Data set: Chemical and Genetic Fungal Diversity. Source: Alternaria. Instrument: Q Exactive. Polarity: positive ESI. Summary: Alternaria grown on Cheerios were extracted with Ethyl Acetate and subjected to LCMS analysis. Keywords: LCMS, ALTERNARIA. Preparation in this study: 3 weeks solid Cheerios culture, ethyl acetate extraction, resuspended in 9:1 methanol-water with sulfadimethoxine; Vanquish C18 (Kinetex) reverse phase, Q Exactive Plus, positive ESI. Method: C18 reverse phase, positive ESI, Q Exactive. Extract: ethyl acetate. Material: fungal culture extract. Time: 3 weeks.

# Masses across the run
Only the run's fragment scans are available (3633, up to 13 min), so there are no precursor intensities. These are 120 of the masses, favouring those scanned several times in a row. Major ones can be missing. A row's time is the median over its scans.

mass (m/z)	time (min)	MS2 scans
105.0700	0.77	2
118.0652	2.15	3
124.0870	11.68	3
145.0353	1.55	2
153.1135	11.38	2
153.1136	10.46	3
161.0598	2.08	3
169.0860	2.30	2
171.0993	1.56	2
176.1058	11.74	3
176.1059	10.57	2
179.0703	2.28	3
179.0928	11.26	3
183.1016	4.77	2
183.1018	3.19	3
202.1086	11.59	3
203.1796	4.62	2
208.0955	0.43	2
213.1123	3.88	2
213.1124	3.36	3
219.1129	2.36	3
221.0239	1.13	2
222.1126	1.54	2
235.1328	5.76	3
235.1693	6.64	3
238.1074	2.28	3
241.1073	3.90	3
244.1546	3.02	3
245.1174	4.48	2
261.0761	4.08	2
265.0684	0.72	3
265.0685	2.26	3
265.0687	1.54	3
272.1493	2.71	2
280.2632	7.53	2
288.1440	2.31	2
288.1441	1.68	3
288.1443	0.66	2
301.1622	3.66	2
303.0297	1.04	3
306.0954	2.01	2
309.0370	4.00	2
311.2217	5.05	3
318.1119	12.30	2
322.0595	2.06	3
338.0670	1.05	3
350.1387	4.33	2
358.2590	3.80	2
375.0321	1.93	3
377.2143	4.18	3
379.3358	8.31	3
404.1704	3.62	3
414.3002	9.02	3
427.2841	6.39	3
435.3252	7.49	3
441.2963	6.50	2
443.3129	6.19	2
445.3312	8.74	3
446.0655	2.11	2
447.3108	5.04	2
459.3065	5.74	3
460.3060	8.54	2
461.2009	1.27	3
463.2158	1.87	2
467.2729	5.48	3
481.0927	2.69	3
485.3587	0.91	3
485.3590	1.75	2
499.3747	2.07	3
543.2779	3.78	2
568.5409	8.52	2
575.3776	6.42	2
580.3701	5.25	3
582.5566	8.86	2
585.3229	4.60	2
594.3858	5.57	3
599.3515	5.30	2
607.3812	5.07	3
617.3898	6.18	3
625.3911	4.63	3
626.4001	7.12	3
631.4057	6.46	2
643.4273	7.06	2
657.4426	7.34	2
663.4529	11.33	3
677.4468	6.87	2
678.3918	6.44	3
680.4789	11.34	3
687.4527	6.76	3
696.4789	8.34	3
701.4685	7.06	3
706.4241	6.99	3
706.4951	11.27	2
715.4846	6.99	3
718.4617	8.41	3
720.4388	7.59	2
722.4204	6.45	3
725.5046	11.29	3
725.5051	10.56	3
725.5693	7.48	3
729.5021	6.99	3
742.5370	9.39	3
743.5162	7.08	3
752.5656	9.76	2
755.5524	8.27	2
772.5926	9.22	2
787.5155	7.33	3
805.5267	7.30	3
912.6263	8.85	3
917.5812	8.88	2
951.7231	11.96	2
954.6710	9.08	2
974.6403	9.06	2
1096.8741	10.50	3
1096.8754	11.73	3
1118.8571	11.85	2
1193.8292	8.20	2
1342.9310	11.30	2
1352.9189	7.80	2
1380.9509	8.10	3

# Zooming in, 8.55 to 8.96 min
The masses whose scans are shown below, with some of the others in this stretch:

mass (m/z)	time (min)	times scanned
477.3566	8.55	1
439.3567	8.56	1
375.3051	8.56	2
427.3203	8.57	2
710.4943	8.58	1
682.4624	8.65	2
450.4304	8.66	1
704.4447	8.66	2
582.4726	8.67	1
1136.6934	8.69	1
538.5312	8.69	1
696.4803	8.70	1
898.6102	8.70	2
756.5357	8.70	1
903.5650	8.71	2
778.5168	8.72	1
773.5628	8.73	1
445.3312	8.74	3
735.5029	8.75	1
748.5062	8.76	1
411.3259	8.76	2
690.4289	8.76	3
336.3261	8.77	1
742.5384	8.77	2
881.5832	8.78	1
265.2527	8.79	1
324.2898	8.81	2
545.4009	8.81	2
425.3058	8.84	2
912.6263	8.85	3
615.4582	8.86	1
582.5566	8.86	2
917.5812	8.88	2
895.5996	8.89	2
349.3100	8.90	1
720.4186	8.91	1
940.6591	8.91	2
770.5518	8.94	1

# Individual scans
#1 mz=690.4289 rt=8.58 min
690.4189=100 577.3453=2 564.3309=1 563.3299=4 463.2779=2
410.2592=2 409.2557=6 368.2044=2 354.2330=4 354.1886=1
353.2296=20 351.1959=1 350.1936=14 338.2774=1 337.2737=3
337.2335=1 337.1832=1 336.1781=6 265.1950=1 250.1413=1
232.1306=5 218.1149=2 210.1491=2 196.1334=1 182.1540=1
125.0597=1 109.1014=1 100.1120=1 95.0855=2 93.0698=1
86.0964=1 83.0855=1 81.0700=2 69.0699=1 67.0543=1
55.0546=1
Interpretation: [M+Na]+ of C35H61N3O9; a weak lead is CCC(C)C1OC(=O)C(C(C)C)N(C)C(=O)C(C(C)C)OC(=O)C(CC(C)C)N(C)C(=O)C(C(C)C)OC(=O)C(C(C)C)N(C)C1=O or something close to it. (p = 0.50).
Ranked candidates for C35H61N3O9 [M+Na]+:
- CCC(C)C1C(=O)OC(C(C)C)C(=O)N(C)C(CC(C)C)C(=O)OC(C(C)C)C(=O)N(C)C(C(C)C)C(=O)OC(C(C)C)C(=O)N1C (0.04)
- CCC(C)C1OC(=O)C(C(C)C)N(C)C(=O)C(C(C)C)OC(=O)C(CC(C)C)N(C)C(=O)C(C(C)C)OC(=O)C(C(C)C)N(C)C1=O (0.04)
- Enniatin A1, CCC(C)C1C(=O)OC(C(C)C)C(=O)N(C)C(C(C)CC)C(=O)OC(C(C)C)C(=O)N(C)C(C(C)C)C(=O)OC(C(C)C)C(=O)N1C (0.03)
- other (0.89)
Peak assignments:
- m/z 577.3453 C29H50N2NaO8+
- m/z 563.3299 C28H48N2NaO8+
- m/z 463.2779 C23H40N2NaO6+
- m/z 337.2737 C21H37O3+
- m/z 265.1950 C20H25+
- m/z 250.1413 C12H21NNaO3+
- m/z 232.1306 C12H19NNaO2+
- m/z 218.1149 C11H17NNaO2+
- m/z 210.1491 C12H20NO2+
- m/z 182.1540 C11H20NO+
- m/z 109.1014 C8H13+
- m/z 100.1120 C6H14N+
- m/z 95.0855 C7H11+
- m/z 83.0855 C6H11+
- m/z 81.0700 C6H9+
- m/z 69.0699 C5H9+
- m/z 67.0543 C5H7+

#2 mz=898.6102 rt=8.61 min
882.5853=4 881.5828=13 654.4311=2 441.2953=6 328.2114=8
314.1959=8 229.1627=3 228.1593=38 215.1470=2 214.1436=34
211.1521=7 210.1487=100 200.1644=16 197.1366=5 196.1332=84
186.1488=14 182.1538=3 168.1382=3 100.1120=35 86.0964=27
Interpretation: Best ion formula, uncertain: C46H84N5O12+. (p = 0.51).
Peak assignments:
- m/z 881.5828 C46H81N4O12+ loss of NH3
- m/z 441.2953 C23H41N2O6+
- m/z 328.2114 C17H30NO5+
- m/z 314.1959 C16H28NO5+
- m/z 228.1593 C12H22NO3+
- m/z 214.1436 C11H20NO3+
- m/z 210.1487 C12H20NO2+
- m/z 200.1644 C11H22NO2+
- m/z 196.1332 C11H18NO2+
- m/z 186.1488 C10H20NO2+
- m/z 100.1120 C6H14N+
- m/z 86.0964 C5H12N+

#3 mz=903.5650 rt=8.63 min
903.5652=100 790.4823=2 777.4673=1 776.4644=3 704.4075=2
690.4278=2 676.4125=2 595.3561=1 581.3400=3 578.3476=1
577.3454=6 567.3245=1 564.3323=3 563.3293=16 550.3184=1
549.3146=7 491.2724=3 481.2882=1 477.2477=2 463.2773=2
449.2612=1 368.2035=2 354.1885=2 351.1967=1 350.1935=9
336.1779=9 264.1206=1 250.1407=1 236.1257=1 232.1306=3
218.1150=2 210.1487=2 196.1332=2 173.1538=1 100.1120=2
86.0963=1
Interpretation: Fragments with one fitting formula: 173.1538 C10H21O2+, 100.1120 C6H14N+, 86.0963 C5H12N+.

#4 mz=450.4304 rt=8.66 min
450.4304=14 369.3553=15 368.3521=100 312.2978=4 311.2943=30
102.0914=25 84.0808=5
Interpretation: Ion formula C29H56NO2+; adduct and structure open. (p = 0.97).
Peak assignments:
- m/z 450.4304 C29H56NO2+ (precursor)
- m/z 368.3521 C23H46NO2+ loss of C6H10
- m/z 311.2943 C20H39O2+
- m/z 102.0914 C5H12NO+
- m/z 84.0808 C5H10N+

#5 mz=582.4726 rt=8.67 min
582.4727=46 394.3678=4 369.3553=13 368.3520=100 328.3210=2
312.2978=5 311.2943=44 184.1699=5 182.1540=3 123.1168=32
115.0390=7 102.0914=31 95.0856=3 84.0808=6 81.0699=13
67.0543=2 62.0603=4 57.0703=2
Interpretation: Ion formula C34H64NO6+; adduct and structure open. (p = 0.93).
Peak assignments:
- m/z 582.4727 C34H64NO6+ (precursor)
- m/z 394.3678 C25H48NO2+
- m/z 368.3520 C23H46NO2+
- m/z 311.2943 C20H39O2+
- m/z 184.1699 C11H22NO+
- m/z 123.1168 C9H15+
- m/z 115.0390 C5H7O3+
- m/z 102.0914 C5H12NO+
- m/z 84.0808 C5H10N+
- m/z 81.0699 C6H9+

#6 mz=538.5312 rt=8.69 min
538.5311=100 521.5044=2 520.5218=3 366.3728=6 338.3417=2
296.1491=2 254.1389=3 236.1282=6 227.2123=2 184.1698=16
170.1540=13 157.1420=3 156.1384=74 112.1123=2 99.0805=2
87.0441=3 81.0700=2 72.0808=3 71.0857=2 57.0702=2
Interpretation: C33H68N3O2+; most likely C33H67N3O2 as [M+H]+. No structure assigned. (p = 0.85). Class: Fatty Acyls.
Peak assignments:
- m/z 538.5311 C33H68N3O2+ (precursor)
- m/z 366.3728 C24H48NO+
- m/z 184.1698 C11H22NO+
- m/z 170.1540 C10H20NO+
- m/z 156.1384 C9H18NO+
- m/z 72.0808 C4H10N+

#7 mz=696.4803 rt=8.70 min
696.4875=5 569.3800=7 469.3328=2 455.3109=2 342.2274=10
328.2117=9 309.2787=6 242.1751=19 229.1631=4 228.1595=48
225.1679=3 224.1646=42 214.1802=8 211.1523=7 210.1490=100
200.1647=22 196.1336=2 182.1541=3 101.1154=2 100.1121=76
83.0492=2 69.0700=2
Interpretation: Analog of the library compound (CCC(C)C1C(=O)OC(C(C)C)C(=O)N(C)C(C(C)C)C(=O)OC(C(C)C)C(=O)N(C)C(C(C)C)C(=O)OC(CC(C)C)C(=O)N1C); mass difference +28.0313, +C2H4. That gives C37H65N3O9 ([M+H]+).
Peak assignments:
- m/z 696.4875 C37H66N3O9+ (precursor)
- m/z 569.3800 C30H53N2O8+
- m/z 455.3109 C24H43N2O6+
- m/z 342.2274 C18H32NO5+
- m/z 328.2117 C17H30NO5+
- m/z 242.1751 C13H24NO3+
- m/z 228.1595 C12H22NO3+
- m/z 224.1646 C13H22NO2+
- m/z 214.1802 C12H24NO2+
- m/z 210.1490 C12H20NO2+
- m/z 200.1647 C11H22NO2+
- m/z 196.1336 C11H18NO2+
- m/z 182.1541 C11H20NO+
- m/z 100.1121 C6H14N+
- m/z 83.0492 C5H7O+

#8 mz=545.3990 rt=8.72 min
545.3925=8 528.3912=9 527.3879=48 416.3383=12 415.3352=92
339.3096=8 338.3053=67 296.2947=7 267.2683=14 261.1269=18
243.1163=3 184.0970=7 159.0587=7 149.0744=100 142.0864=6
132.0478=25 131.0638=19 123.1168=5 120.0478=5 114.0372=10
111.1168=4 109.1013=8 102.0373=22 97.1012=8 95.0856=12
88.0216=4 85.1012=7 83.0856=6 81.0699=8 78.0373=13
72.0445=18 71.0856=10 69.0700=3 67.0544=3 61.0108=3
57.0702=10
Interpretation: C29H57N2O5S+; most likely C29H56N2O5S as [M+H]+. No structure assigned. (p = 0.96). Class: Fatty Acyls.
Ranked candidates for C29H56N2O5S [M+H]+:
- CCCCCCCCCCCCCCCCCC(=O)SCCNC(=O)CCNC(=O)C(O)C(C)(C)CO (in silico) (0.21)
- other (0.79)
Peak assignments:
- m/z 545.3925 C29H57N2O5S+ (precursor)
- m/z 527.3879 C29H55N2O4S+ loss of H2O
- m/z 415.3352 C23H47N2O2S+
- m/z 338.3053 C21H40NO2+
- m/z 296.2947 C19H38NO+
- m/z 267.2683 C18H35O+
- m/z 184.0970 C9H14NO3+
- m/z 159.0587 C6H11N2OS+
- m/z 149.0744 C5H13N2OS+
- m/z 142.0864 C7H12NO2+
- m/z 132.0478 C5H10NOS+
- m/z 131.0638 C5H11N2S+
- m/z 123.1168 C9H15+
- m/z 120.0478 C4H10NOS+
- m/z 114.0372 C5H8NS+
- m/z 111.1168 C8H15+
- m/z 109.1013 C8H13+
- m/z 102.0373 C4H8NS+
- m/z 97.1012 C7H13+
- m/z 95.0856 C7H11+
- m/z 88.0216 C3H6NS+
- m/z 85.1012 C6H13+
- m/z 83.0856 C6H11+
- m/z 81.0699 C6H9+
- m/z 78.0373 C2H8NS+
- m/z 72.0445 C3H6NO+
- m/z 71.0856 C5H11+
- m/z 57.0702 C4H9+

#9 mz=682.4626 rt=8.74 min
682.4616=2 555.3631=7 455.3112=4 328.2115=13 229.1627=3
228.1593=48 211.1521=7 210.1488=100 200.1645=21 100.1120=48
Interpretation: Neutral formula C36H63N3O9 ([M+H]+); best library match Enniatin A, SMILES CCC(C)C1C(=O)OC(C(C)C)C(=O)N(C)C(C(C)CC)C(=O)OC(C(C)C)C(=O)N(C)C(C(C)CC)C(=O)OC(C(C)C)C(=O)N1C. Isomers are not excluded.
Peak assignments:
- m/z 682.4616 C36H64N3O9+ (precursor)
- m/z 555.3631 C29H51N2O8+
- m/z 455.3112 C24H43N2O6+
- m/z 328.2115 C17H30NO5+
- m/z 228.1593 C12H22NO3+
- m/z 210.1488 C12H20NO2+
- m/z 200.1645 C11H22NO2+
- m/z 100.1120 C6H14N+

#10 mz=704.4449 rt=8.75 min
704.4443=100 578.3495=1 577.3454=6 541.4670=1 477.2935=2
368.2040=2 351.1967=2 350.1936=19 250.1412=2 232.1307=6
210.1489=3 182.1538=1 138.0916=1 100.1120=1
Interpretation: Putatively Enniatin A (C36H63N3O9, [M+Na]+): CCC(C)C1C(=O)OC(C(C)C)C(=O)N(C)C(C(C)CC)C(=O)OC(C(C)C)C(=O)N(C)C(C(C)CC)C(=O)OC(C(C)C)C(=O)N1C Stereochemistry is not determined.
Peak assignments:
- m/z 704.4443 C36H63N3NaO9+ (precursor)
- m/z 577.3454 C29H50N2NaO8+
- m/z 477.2935 C24H42N2NaO6+
- m/z 250.1412 C12H21NNaO3+
- m/z 232.1307 C12H19NNaO2+
- m/z 210.1489 C12H20NO2+
- m/z 182.1538 C11H20NO+
- m/z 100.1120 C6H14N+

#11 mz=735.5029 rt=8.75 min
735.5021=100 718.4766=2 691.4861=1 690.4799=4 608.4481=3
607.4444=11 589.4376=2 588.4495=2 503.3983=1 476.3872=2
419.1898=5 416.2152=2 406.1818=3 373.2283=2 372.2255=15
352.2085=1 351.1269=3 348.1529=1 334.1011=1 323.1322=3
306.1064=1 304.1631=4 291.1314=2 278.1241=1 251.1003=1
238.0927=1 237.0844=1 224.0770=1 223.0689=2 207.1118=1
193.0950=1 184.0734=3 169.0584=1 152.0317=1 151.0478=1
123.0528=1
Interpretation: Neutral losses: NH3 to 718.4766, CH3NO to 690.4799.

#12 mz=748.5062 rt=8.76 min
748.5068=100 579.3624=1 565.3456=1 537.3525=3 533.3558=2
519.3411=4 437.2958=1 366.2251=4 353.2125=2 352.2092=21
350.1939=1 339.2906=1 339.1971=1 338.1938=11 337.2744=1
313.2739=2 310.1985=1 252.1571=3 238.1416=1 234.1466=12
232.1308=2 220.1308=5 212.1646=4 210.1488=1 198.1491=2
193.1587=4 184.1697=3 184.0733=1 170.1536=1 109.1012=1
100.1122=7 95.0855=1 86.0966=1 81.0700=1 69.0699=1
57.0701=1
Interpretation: Fragments with one fitting formula: 100.1122 C6H14N+, 95.0855 C7H11+, 86.0966 C5H12N+, 81.0700 C6H9+.

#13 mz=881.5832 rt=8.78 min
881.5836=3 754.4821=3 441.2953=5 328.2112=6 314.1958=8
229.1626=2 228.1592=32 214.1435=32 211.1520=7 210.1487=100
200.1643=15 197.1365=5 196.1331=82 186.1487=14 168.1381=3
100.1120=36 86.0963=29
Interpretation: Fragments with one fitting formula: 100.1120 C6H14N+, 86.0963 C5H12N+. Often a marker: 86.0963 (leucine or isoleucine immonium); isomers are possible.

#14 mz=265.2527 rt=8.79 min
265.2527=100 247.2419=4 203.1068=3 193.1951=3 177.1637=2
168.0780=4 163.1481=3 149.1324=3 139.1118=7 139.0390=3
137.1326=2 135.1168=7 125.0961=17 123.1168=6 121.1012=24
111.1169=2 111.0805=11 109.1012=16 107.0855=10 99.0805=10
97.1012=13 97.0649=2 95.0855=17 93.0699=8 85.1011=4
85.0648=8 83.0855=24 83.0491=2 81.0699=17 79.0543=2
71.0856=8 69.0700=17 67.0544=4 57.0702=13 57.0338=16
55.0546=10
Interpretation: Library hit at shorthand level: FA 18:1 | C18H34O2 | [M+H-H2O]+.
Peak assignments:
- m/z 265.2527 C18H33O+ (precursor)
- m/z 247.2419 C18H31+ loss of H2O
- m/z 177.1637 C13H21+ loss of C5H12O
- m/z 163.1481 C12H19+
- m/z 149.1324 C11H17+
- m/z 139.1118 C9H15O+
- m/z 137.1326 C10H17+
- m/z 135.1168 C10H15+
- m/z 125.0961 C8H13O+
- m/z 123.1168 C9H15+
- m/z 121.1012 C9H13+
- m/z 111.1169 C8H15+
- m/z 111.0805 C7H11O+
- m/z 109.1012 C8H13+
- m/z 107.0855 C8H11+
- m/z 99.0805 C6H11O+
- m/z 97.1012 C7H13+
- m/z 97.0649 C6H9O+
- m/z 95.0855 C7H11+
- m/z 93.0699 C7H9+
- m/z 85.1011 C6H13+
- m/z 85.0648 C5H9O+
- m/z 83.0855 C6H11+
- m/z 83.0491 C5H7O+
- m/z 81.0699 C6H9+
- m/z 79.0543 C6H7+
- m/z 71.0856 C5H11+
- m/z 69.0700 C5H9+
- m/z 67.0544 C5H7+
- m/z 57.0702 C4H9+
- m/z 57.0338 C3H5O+
- m/z 55.0546 C4H7+

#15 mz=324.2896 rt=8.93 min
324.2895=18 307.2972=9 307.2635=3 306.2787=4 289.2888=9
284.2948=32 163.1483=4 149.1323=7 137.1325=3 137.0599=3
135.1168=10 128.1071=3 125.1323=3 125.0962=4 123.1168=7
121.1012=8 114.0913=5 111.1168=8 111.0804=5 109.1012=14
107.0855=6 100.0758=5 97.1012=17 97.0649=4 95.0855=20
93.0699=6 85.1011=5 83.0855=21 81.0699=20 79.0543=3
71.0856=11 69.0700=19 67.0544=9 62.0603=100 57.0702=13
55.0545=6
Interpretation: Level 3: NAE 18:2 | C20H37NO2 | [M+H]+. Double-bond position and branching are not determined.
Peak assignments:
- m/z 324.2895 C20H38NO2+ (precursor)
- m/z 306.2787 C20H36NO+ loss of H2O
- m/z 163.1483 C12H19+
- m/z 149.1323 C11H17+
- m/z 135.1168 C10H15+
- m/z 125.0962 C8H13O+
- m/z 123.1168 C9H15+
- m/z 121.1012 C9H13+
- m/z 114.0913 C6H12NO+
- m/z 111.1168 C8H15+
- m/z 111.0804 C7H11O+
- m/z 109.1012 C8H13+
- m/z 107.0855 C8H11+
- m/z 100.0758 C5H10NO+
- m/z 97.1012 C7H13+
- m/z 97.0649 C6H9O+
- m/z 95.0855 C7H11+
- m/z 93.0699 C7H9+
- m/z 85.1011 C6H13+
- m/z 83.0855 C6H11+
- m/z 81.0699 C6H9+
- m/z 71.0856 C5H11+
- m/z 69.0700 C5H9+
- m/z 67.0544 C5H7+
- m/z 62.0603 C2H8NO+
- m/z 57.0702 C4H9+
- m/z 55.0545 C4H7+

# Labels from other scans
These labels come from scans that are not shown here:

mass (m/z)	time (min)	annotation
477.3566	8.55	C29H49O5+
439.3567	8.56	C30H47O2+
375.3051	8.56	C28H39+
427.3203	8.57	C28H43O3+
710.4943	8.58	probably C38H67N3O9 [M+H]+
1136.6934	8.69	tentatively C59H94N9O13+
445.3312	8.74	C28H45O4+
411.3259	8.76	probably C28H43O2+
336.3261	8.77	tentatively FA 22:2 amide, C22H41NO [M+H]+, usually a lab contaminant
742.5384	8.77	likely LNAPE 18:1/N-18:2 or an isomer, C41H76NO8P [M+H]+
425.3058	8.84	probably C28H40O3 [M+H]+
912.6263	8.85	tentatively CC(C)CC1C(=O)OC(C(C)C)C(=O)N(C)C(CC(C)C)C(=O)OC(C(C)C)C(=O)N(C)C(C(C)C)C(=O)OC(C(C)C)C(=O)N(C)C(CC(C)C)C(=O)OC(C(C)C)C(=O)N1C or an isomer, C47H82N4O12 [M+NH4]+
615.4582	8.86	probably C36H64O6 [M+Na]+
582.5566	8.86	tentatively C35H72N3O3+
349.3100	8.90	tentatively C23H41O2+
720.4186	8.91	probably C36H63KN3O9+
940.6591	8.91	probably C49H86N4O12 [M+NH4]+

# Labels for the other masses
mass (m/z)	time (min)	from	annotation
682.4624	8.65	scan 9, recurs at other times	putatively Enniatin A or an isomer, C36H63N3O9 [M+H]+ (perhaps background, or a peak's tail)
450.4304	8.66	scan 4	C29H56NO2+
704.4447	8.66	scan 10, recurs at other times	putatively Enniatin A or an isomer, C36H63N3O9 [M+Na]+ (perhaps background, or a peak's tail)
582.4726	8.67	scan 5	C34H64NO6+
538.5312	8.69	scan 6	probably C33H67N3O2 [M+H]+
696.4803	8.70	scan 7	probably C37H65N3O9 [M+H]+
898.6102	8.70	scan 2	tentatively C46H84N5O12+
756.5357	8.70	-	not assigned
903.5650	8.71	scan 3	not assigned
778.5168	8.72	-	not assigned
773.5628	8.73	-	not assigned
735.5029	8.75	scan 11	not assigned
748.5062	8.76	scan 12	not assigned
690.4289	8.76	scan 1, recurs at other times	tentatively CCC(C)C1OC(=O)C(C(C)C)N(C)C(=O)C(C(C)C)OC(=O)C(CC(C)C)N(C)C(=O)C(C(C)C)OC(=O)C(C(C)C)N(C)C1=O or an isomer, C35H61N3O9 [M+Na]+ (perhaps background, or a peak's tail)
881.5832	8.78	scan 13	not assigned
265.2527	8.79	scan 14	putatively FA 18:1, C18H34O2 [M+H-H2O]+
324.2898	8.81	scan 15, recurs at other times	NAE 18:2, C20H37NO2 [M+H]+ (perhaps background, or a peak's tail)
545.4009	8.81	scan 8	probably C29H56N2O5S [M+H]+
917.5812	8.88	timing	probably [M+Na]+ of the molecule that gives 912.6263 (C47H82N4O12)
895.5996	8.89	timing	probably [M+H]+ of the molecule that gives 912.6263 (C47H82N4O12)
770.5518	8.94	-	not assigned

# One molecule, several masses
- At 8.85 min, 3 masses probably come from one molecule, tentatively CC(C)CC1C(=O)OC(C(C)C)C(=O)N(C)C(CC(C)C)C(=O)OC(C(C)C)C(=O)N(C)C(C(C)C)C(=O)OC(C(C)C)C(=O)N(C)C(CC(C)C)C(=O)OC(C(C)C)C(=O)N1C or an isomer (C47H82N4O12): 912.6263 [M+NH4]+, 895.5996 [M+H]+ and 917.5812 [M+Na]+.